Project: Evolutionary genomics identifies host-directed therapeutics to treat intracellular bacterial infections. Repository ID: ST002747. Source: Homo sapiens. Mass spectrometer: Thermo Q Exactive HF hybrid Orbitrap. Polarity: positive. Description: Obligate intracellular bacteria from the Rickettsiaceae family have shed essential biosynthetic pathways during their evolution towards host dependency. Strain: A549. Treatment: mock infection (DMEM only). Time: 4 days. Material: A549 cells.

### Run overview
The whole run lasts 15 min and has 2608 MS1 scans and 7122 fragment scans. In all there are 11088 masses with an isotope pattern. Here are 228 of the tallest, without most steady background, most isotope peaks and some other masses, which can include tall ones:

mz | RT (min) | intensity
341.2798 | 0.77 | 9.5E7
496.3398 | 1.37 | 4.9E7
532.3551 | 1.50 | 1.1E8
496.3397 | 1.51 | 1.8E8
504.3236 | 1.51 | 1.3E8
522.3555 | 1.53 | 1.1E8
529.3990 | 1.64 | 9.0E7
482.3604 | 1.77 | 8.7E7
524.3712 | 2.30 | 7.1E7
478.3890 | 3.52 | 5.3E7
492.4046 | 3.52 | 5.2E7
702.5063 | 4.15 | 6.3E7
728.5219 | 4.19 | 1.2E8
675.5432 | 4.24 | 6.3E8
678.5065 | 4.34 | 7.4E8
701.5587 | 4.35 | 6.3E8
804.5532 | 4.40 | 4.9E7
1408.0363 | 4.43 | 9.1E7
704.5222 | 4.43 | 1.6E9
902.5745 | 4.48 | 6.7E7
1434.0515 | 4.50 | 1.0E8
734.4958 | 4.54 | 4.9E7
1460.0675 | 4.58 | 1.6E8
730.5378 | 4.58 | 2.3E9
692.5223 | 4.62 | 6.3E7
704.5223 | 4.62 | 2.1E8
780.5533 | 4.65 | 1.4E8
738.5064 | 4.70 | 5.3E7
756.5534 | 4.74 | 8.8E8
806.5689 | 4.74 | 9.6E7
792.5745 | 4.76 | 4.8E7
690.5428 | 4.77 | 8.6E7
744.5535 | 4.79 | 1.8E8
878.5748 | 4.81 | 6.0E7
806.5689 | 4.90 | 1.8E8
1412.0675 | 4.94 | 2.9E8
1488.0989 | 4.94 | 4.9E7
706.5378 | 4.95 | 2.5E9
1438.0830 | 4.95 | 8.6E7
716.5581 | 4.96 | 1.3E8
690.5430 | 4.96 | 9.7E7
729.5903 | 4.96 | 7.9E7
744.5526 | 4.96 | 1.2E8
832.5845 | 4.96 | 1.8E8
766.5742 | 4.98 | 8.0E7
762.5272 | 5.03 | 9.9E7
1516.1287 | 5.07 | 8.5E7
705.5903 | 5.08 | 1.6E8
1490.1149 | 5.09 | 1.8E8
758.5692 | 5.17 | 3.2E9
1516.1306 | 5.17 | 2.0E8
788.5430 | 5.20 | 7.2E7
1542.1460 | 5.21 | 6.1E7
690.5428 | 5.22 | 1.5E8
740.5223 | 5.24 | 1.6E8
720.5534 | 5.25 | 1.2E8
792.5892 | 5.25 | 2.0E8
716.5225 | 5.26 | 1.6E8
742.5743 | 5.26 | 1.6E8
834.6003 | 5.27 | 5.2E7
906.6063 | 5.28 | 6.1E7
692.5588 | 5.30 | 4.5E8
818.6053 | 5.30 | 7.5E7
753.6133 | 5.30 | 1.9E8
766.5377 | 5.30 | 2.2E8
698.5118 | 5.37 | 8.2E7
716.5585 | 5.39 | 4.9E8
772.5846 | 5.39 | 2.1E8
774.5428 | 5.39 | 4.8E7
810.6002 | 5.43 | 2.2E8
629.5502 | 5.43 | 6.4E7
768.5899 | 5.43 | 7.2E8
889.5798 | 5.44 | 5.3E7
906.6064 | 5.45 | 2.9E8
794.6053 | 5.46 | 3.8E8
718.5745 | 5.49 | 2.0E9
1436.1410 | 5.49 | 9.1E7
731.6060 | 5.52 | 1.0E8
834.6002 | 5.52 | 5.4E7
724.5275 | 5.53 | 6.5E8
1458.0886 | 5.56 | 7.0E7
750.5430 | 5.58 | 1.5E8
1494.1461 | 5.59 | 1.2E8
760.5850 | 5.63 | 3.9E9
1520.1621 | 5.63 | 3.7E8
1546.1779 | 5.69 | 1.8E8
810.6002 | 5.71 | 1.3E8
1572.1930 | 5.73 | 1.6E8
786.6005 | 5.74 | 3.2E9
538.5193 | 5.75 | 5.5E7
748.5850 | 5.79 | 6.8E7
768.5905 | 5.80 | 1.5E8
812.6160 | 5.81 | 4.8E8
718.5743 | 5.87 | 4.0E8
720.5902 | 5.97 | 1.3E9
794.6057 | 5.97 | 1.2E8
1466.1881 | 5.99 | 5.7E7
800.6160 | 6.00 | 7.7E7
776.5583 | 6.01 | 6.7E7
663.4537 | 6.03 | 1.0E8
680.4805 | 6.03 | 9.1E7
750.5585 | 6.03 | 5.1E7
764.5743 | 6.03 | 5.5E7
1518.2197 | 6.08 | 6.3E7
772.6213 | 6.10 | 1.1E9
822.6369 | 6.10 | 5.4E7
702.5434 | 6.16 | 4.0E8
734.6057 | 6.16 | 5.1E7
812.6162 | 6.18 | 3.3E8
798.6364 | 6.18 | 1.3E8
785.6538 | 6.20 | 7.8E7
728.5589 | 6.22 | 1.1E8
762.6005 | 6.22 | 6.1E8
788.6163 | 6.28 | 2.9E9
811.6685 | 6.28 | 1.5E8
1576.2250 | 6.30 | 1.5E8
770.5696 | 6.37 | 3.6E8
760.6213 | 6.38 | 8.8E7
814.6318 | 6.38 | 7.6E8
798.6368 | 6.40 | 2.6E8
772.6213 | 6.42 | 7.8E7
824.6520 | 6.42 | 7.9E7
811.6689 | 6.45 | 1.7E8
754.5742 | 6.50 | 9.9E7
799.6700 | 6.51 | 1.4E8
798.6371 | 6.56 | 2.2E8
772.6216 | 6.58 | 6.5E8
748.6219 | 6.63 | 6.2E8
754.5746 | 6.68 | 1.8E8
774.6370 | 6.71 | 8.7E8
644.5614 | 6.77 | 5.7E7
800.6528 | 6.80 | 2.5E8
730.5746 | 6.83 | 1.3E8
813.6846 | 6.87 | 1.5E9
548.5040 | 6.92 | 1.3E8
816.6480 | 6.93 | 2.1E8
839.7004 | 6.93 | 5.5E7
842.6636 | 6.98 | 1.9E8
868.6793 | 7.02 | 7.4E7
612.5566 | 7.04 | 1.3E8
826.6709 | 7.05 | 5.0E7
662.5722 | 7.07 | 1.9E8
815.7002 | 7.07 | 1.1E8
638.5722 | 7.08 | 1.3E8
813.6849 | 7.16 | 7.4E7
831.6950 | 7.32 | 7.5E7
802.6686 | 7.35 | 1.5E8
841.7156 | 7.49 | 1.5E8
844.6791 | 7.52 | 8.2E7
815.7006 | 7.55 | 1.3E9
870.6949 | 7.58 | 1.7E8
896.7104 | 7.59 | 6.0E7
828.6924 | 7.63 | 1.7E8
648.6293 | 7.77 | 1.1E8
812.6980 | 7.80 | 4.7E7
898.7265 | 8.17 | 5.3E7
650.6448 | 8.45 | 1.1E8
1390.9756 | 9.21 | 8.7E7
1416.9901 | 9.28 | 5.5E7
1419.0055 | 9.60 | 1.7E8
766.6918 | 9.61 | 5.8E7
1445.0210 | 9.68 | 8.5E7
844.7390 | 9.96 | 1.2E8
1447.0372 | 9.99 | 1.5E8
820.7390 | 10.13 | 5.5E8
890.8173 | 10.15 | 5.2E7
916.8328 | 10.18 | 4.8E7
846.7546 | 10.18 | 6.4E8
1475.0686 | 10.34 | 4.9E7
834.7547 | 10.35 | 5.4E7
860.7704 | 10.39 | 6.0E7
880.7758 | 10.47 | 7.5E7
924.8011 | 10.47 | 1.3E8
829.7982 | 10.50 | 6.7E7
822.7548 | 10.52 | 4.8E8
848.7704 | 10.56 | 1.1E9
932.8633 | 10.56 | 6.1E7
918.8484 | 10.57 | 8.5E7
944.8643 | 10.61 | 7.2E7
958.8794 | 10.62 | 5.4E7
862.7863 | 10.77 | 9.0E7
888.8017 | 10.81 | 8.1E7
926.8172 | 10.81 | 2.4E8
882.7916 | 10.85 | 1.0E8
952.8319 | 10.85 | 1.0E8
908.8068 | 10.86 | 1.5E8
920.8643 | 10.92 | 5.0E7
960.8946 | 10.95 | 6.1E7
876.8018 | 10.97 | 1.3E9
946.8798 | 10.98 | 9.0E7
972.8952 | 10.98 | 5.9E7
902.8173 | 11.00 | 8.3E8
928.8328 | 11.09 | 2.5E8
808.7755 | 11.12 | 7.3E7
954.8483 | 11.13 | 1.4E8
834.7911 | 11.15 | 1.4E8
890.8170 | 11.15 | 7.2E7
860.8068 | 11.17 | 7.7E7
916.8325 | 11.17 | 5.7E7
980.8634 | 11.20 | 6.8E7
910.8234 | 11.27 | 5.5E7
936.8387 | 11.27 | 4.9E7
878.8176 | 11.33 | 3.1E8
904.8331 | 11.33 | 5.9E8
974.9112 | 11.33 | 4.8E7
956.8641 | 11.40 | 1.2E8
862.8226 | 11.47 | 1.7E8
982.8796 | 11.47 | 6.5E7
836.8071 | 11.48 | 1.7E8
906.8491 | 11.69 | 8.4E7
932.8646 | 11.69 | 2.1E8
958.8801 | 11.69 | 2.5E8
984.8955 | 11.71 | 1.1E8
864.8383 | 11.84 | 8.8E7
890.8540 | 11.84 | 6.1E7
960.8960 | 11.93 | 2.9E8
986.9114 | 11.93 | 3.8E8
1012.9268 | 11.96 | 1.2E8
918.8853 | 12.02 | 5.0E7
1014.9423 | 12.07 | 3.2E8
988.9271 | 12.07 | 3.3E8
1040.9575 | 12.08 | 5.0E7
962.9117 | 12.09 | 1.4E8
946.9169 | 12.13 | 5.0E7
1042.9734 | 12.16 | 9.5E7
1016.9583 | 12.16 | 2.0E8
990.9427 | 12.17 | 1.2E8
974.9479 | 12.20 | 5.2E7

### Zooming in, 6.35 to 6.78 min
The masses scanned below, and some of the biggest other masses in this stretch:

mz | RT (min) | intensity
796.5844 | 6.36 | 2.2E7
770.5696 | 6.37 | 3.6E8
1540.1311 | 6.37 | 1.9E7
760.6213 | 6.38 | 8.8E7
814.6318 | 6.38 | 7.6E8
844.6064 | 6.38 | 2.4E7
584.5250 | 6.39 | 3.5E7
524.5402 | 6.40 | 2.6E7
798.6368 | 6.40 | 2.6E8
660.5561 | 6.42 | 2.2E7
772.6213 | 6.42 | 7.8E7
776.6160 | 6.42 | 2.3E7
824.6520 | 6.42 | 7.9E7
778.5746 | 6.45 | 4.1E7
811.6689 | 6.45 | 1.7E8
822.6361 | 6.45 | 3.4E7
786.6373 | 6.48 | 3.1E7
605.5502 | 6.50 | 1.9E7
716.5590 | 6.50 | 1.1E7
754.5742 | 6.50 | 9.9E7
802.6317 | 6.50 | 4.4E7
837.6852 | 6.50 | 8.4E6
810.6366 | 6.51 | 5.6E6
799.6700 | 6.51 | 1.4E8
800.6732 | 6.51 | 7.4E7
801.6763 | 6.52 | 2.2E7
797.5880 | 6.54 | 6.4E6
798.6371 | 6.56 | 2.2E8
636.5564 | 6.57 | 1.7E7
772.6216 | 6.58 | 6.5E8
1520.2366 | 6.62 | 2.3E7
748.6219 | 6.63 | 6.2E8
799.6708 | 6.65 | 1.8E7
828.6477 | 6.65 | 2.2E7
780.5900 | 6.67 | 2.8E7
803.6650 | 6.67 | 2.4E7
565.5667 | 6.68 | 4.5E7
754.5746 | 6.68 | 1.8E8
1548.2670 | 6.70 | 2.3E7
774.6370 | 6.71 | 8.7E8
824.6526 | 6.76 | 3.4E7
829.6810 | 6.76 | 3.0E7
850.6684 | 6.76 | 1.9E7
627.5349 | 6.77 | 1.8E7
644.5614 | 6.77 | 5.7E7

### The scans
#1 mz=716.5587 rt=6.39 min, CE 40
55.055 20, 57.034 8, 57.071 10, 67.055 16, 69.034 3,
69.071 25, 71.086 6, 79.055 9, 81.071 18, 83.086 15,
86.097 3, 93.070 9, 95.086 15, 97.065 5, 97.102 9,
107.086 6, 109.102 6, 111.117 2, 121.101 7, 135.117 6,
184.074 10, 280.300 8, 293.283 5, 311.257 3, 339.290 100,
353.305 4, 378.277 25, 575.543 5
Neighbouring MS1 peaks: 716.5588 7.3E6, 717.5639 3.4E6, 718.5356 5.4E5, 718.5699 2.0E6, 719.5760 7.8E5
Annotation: The ion is C40H79NO7P+.

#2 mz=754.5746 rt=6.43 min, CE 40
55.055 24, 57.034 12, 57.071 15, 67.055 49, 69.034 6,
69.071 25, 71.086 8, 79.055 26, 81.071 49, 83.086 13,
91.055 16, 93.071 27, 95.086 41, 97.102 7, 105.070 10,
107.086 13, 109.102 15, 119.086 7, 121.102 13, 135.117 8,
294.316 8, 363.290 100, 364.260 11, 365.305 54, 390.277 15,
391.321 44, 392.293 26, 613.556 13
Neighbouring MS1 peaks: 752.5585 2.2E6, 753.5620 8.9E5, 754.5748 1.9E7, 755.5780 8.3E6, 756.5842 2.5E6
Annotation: The ion is C43H81NO7P+. Class: Glycerophospholipids.
Peak assignments: 135.117 = C10H15+; 121.102 = C9H13+; 119.086 = C9H11+; 109.102 = C8H13+; 107.086 = C8H11+; 105.070 = C8H9+; 97.102 = C7H13+; 95.086 = C7H11+; 93.071 = C7H9+; 91.055 = C7H7+; 83.086 = C6H11+; 81.071 = C6H9+; 79.055 = C6H7+; 71.086 = C5H11+; 69.071 = C5H9+; 69.034 = C4H5O+; 67.055 = C5H7+; 57.071 = C4H9+; 57.034 = C3H5O+; 55.055 = C4H7+

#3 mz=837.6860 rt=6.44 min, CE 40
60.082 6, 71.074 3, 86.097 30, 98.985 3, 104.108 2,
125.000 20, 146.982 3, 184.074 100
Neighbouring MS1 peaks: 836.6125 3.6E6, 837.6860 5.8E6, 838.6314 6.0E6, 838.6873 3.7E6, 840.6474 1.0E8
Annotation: Fragments with one fitting formula: 86.097 C5H12N+, 60.082 C3H10N+. No formula scored well. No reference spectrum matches.

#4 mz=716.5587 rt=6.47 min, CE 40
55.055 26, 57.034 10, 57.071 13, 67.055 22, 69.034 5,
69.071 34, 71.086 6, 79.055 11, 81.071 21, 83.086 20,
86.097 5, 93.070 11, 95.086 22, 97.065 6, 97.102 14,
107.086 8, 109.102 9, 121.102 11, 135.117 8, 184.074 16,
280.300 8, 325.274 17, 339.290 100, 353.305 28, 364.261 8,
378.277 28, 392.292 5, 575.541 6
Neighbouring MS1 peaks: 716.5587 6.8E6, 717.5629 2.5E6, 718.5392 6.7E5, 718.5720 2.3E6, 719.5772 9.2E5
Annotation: The ion is C40H79NO7P+. Class: Glycerophospholipids.
Peak assignments: 575.541 = C38H71O3+; 184.074 = C5H15NO4P+; 135.117 = C10H15+; 121.102 = C9H13+; 109.102 = C8H13+; 107.086 = C8H11+; 97.102 = C7H13+; 97.065 = C6H9O+; 95.086 = C7H11+; 93.070 = C7H9+; 86.097 = C5H12N+; 83.086 = C6H11+; 81.071 = C6H9+; 79.055 = C6H7+; 71.086 = C5H11+; 69.071 = C5H9+; 69.034 = C4H5O+; 67.055 = C5H7+; 57.071 = C4H9+; 57.034 = C3H5O+; 55.055 = C4H7+

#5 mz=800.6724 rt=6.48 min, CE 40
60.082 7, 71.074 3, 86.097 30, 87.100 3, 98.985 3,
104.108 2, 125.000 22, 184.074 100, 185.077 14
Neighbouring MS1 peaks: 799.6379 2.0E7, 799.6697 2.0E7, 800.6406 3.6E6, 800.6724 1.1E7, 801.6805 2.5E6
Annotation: [M+H]+ of SM 41:2;O2, C46H91N2O6P. What was isolated is the M+1 isotope of that ion.

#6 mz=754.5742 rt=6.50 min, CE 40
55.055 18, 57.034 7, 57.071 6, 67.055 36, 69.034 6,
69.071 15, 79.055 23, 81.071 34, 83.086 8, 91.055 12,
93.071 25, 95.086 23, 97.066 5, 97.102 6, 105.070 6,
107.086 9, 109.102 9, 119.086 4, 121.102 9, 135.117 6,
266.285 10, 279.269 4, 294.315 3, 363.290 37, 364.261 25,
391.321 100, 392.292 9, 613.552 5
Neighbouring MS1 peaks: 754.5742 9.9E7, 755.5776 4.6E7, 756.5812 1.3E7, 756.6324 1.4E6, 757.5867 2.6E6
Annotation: The ion is C43H81NO7P+. Class: Glycerophospholipids.
Peak assignments: 279.269 = C19H35O+; 266.285 = C18H36N+; 135.117 = C10H15+; 121.102 = C9H13+; 109.102 = C8H13+; 107.086 = C8H11+; 105.070 = C8H9+; 97.102 = C7H13+; 97.066 = C6H9O+; 95.086 = C7H11+; 93.071 = C7H9+; 91.055 = C7H7+; 83.086 = C6H11+; 81.071 = C6H9+; 79.055 = C6H7+; 69.071 = C5H9+; 69.034 = C4H5O+; 67.055 = C5H7+; 57.071 = C4H9+; 57.034 = C3H5O+; 55.055 = C4H7+

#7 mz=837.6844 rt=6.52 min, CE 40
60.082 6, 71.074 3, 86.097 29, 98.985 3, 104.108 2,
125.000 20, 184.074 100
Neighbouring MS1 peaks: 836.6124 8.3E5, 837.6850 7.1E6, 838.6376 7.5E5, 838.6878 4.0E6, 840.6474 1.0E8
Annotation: Fragments with one fitting formula: 86.097 C5H12N+, 60.082 C3H10N+. No formula scored well. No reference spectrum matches.

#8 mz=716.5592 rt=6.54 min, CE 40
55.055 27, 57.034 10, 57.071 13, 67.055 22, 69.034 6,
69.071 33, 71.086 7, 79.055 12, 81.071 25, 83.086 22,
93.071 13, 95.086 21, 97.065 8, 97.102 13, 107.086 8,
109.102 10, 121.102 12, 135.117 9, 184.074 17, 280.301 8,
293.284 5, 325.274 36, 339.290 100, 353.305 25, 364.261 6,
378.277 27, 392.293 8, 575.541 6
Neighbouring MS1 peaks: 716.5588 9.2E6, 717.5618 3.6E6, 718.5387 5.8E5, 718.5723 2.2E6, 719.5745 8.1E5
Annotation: The ion is C40H79NO7P+. Class: Glycerophospholipids.
Peak assignments: 575.541 = C38H71O3+; 280.301 = C19H38N+; 184.074 = C5H15NO4P+; 135.117 = C10H15+; 121.102 = C9H13+; 109.102 = C8H13+; 107.086 = C8H11+; 97.102 = C7H13+; 97.065 = C6H9O+; 95.086 = C7H11+; 93.071 = C7H9+; 83.086 = C6H11+; 81.071 = C6H9+; 79.055 = C6H7+; 71.086 = C5H11+; 69.071 = C5H9+; 69.034 = C4H5O+; 67.055 = C5H7+; 57.071 = C4H9+; 57.034 = C3H5O+; 55.055 = C4H7+

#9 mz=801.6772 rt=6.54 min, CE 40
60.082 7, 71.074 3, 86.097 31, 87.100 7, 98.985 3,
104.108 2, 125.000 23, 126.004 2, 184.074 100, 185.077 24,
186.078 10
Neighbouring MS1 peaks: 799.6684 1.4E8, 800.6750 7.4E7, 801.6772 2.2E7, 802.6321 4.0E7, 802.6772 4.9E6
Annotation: Fragments with one fitting formula: 86.097 C5H12N+, 60.082 C3H10N+. No formula scored well. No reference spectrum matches.

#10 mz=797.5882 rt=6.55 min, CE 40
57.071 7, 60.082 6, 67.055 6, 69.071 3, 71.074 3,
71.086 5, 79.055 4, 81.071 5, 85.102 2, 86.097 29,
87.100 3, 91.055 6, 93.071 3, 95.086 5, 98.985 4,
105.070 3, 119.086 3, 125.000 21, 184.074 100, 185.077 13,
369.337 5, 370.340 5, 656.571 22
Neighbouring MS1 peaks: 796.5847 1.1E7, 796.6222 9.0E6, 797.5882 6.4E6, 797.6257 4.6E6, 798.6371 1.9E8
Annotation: The ion is C45H83NO8P+. Class: Glycerophospholipids. What was isolated is the M+1 isotope of that ion.

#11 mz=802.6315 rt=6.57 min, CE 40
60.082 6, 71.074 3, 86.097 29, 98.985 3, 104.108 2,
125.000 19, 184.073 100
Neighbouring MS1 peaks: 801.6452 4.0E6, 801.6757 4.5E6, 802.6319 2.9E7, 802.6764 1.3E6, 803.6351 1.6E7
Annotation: Level 3: PC 37:1 | C45H88NO8P | [M+H]+.
Peak assignments: 184.073 = C5H15NO4P+; 125.000 = C2H6O4P+; 86.097 = C5H12N+; 60.082 = C3H10N+

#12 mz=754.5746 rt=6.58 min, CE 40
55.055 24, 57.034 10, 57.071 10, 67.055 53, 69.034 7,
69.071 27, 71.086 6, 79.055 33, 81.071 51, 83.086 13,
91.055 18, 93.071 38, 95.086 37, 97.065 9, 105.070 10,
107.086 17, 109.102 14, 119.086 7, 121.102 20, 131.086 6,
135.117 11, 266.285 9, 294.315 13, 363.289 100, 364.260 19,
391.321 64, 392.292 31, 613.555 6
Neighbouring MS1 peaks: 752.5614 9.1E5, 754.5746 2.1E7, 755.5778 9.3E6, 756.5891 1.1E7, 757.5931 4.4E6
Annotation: The ion is C43H81NO7P+. Class: Glycerophospholipids.
Peak assignments: 135.117 = C10H15+; 131.086 = C10H11+; 121.102 = C9H13+; 119.086 = C9H11+; 109.102 = C8H13+; 107.086 = C8H11+; 105.070 = C8H9+; 97.065 = C6H9O+; 95.086 = C7H11+; 93.071 = C7H9+; 91.055 = C7H7+; 83.086 = C6H11+; 81.071 = C6H9+; 79.055 = C6H7+; 71.086 = C5H11+; 69.071 = C5H9+; 69.034 = C4H5O+; 67.055 = C5H7+; 57.071 = C4H9+; 57.034 = C3H5O+; 55.055 = C4H7+

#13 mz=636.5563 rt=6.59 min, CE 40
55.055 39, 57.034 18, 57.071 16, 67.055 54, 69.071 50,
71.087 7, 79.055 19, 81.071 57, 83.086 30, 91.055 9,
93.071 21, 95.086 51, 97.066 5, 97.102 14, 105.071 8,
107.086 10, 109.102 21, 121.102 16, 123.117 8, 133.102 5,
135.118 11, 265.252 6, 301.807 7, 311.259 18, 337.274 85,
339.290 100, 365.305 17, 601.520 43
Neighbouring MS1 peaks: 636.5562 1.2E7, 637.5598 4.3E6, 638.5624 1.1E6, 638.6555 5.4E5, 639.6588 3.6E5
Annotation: Lipid: DG 18:1_18:2 (C39H70O5, [M+NH4]+).
Peak assignments: 135.118 = C10H15+; 133.102 = C10H13+; 123.117 = C9H15+; 121.102 = C9H13+; 109.102 = C8H13+; 107.086 = C8H11+; 105.071 = C8H9+; 97.102 = C7H13+; 97.066 = C6H9O+; 95.086 = C7H11+; 93.071 = C7H9+; 91.055 = C7H7+; 83.086 = C6H11+; 81.071 = C6H9+; 79.055 = C6H7+; 71.087 = C5H11+; 69.071 = C5H9+; 67.055 = C5H7+; 57.071 = C4H9+; 57.034 = C3H5O+; 55.055 = C4H7+

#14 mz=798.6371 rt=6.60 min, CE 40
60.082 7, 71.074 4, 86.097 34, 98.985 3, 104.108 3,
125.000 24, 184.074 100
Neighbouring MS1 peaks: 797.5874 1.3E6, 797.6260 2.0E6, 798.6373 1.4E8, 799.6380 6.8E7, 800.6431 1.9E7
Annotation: Level 3: PC O-38:3 | C46H88NO7P | [M+H]+.
Peak assignments: 184.074 = C5H15NO4P+; 125.000 = C2H6O4P+; 86.097 = C5H12N+; 60.082 = C3H10N+

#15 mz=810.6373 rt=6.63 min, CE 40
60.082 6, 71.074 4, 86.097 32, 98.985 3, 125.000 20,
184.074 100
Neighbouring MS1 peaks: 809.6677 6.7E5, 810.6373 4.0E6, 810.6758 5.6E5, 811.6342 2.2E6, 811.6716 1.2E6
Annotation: The ion is C47H89NO7P+. Class: Glycerophospholipids.
Peak assignments: 184.074 = C5H15NO4P+; 125.000 = C2H6O4P+; 86.097 = C5H12N+; 60.082 = C3H10N+

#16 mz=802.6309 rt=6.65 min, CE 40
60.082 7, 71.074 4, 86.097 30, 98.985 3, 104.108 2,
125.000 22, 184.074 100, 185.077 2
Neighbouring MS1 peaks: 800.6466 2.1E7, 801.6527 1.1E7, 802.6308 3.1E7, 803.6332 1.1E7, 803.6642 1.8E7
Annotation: [M+H]+ of PC 37:1, C45H88NO8P (rule-based lipid annotation).
Peak assignments: 184.074 = C5H15NO4P+; 125.000 = C2H6O4P+; 86.097 = C5H12N+; 60.082 = C3H10N+

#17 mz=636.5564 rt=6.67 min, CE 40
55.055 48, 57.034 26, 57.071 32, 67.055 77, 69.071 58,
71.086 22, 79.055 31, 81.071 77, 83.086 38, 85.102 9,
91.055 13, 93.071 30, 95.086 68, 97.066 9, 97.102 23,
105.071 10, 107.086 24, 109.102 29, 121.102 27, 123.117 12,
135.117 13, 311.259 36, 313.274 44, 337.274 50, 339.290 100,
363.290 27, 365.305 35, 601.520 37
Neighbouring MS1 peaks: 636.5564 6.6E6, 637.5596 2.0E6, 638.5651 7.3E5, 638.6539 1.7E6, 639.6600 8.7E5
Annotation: Fragments are those of a diacylglycerol. Mass fits DG 36:3, C39H70O5, as [M+NH4]+.
Peak assignments: 135.117 = C10H15+; 123.117 = C9H15+; 121.102 = C9H13+; 109.102 = C8H13+; 107.086 = C8H11+; 105.071 = C8H9+; 97.102 = C7H13+; 97.066 = C6H9O+; 95.086 = C7H11+; 93.071 = C7H9+; 91.055 = C7H7+; 85.102 = C6H13+; 83.086 = C6H11+; 81.071 = C6H9+; 79.055 = C6H7+; 71.086 = C5H11+; 69.071 = C5H9+; 67.055 = C5H7+; 57.071 = C4H9+; 57.034 = C3H5O+; 55.055 = C4H7+

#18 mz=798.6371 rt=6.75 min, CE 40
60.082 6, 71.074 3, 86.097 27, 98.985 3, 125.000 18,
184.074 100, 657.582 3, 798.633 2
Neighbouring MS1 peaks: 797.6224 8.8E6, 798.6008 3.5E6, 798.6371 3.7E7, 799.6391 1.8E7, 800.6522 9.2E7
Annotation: Lipid: PC O-38:3 (C46H88NO7P, [M+H]+). Only the total of carbons and double bonds is known.
Peak assignments: 798.633 = C46H89NO7P+ (precursor); 184.074 = C5H15NO4P+; 125.000 = C2H6O4P+; 86.097 = C5H12N+; 60.082 = C3H10N+

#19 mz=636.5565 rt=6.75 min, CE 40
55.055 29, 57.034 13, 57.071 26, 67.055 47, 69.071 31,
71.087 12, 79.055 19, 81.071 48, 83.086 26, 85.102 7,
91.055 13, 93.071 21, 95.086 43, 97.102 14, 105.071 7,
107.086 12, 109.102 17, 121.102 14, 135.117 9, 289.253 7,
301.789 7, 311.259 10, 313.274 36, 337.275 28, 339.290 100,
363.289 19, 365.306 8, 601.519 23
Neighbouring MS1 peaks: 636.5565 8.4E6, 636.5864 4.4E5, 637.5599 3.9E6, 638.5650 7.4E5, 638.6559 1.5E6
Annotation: diacylglycerol; DG 36:3; C39H70O5; [M+NH4]+.
Peak assignments: 337.275 = C21H37O3+; 135.117 = C10H15+; 121.102 = C9H13+; 109.102 = C8H13+; 107.086 = C8H11+; 105.071 = C8H9+; 97.102 = C7H13+; 95.086 = C7H11+; 93.071 = C7H9+; 91.055 = C7H7+; 85.102 = C6H13+; 83.086 = C6H11+; 81.071 = C6H9+; 79.055 = C6H7+; 71.087 = C5H11+; 69.071 = C5H9+; 67.055 = C5H7+; 57.071 = C4H9+; 57.034 = C3H5O+; 55.055 = C4H7+

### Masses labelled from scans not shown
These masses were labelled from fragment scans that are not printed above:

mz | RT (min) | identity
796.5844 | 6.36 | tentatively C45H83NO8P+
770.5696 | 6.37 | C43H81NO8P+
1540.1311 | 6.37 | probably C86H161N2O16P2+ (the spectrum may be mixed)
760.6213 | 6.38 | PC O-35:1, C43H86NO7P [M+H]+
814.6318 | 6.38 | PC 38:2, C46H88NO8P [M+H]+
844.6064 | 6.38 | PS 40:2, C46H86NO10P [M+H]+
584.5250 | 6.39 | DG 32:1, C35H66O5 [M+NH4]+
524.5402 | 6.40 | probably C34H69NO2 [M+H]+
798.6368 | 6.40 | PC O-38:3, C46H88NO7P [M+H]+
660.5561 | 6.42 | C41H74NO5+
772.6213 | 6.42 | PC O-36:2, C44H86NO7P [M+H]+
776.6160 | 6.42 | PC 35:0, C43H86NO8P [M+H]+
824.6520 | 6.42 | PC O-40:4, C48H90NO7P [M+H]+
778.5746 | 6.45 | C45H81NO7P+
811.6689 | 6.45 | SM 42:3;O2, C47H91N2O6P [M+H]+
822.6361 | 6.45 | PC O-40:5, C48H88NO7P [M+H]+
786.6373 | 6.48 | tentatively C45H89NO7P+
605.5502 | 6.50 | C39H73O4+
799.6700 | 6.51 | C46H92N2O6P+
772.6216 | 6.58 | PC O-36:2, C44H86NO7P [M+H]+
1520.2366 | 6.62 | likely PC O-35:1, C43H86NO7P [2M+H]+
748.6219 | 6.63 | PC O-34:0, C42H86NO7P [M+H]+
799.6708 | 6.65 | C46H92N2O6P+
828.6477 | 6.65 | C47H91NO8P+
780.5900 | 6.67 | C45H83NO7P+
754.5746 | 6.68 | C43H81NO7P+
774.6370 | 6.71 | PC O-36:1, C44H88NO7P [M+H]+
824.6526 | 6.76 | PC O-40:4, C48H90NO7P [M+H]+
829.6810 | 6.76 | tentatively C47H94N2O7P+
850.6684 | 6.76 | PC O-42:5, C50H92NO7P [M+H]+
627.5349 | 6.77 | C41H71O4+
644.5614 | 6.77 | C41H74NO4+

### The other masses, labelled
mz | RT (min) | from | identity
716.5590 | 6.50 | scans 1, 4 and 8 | probably C40H79NO7P+
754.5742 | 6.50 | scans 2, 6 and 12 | C43H81NO7P+
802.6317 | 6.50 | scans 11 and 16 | PC 37:1, C45H88NO8P [M+H]+
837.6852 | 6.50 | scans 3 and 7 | no label
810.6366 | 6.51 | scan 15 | C47H89NO7P+
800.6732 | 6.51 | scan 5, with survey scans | probably an isotope peak of 799.6700
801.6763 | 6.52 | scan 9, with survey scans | probably an isotope peak of 799.6700
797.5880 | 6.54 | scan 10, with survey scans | probably an isotope peak of 796.5848
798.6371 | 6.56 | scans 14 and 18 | PC O-38:3, C46H88NO7P [M+H]+
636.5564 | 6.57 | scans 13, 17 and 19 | DG 18:1_18:2, C39H70O5 [M+NH4]+
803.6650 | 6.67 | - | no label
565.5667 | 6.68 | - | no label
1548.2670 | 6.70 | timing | probably [2M+H]+ of the molecule that gives 774.6370 (PC O-36:1)

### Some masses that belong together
- At 6.71 min, 2 masses probably come from one molecule, PC O-36:1 (C44H88NO7P): 774.6370 [M+H]+ and 1548.2670 [2M+H]+.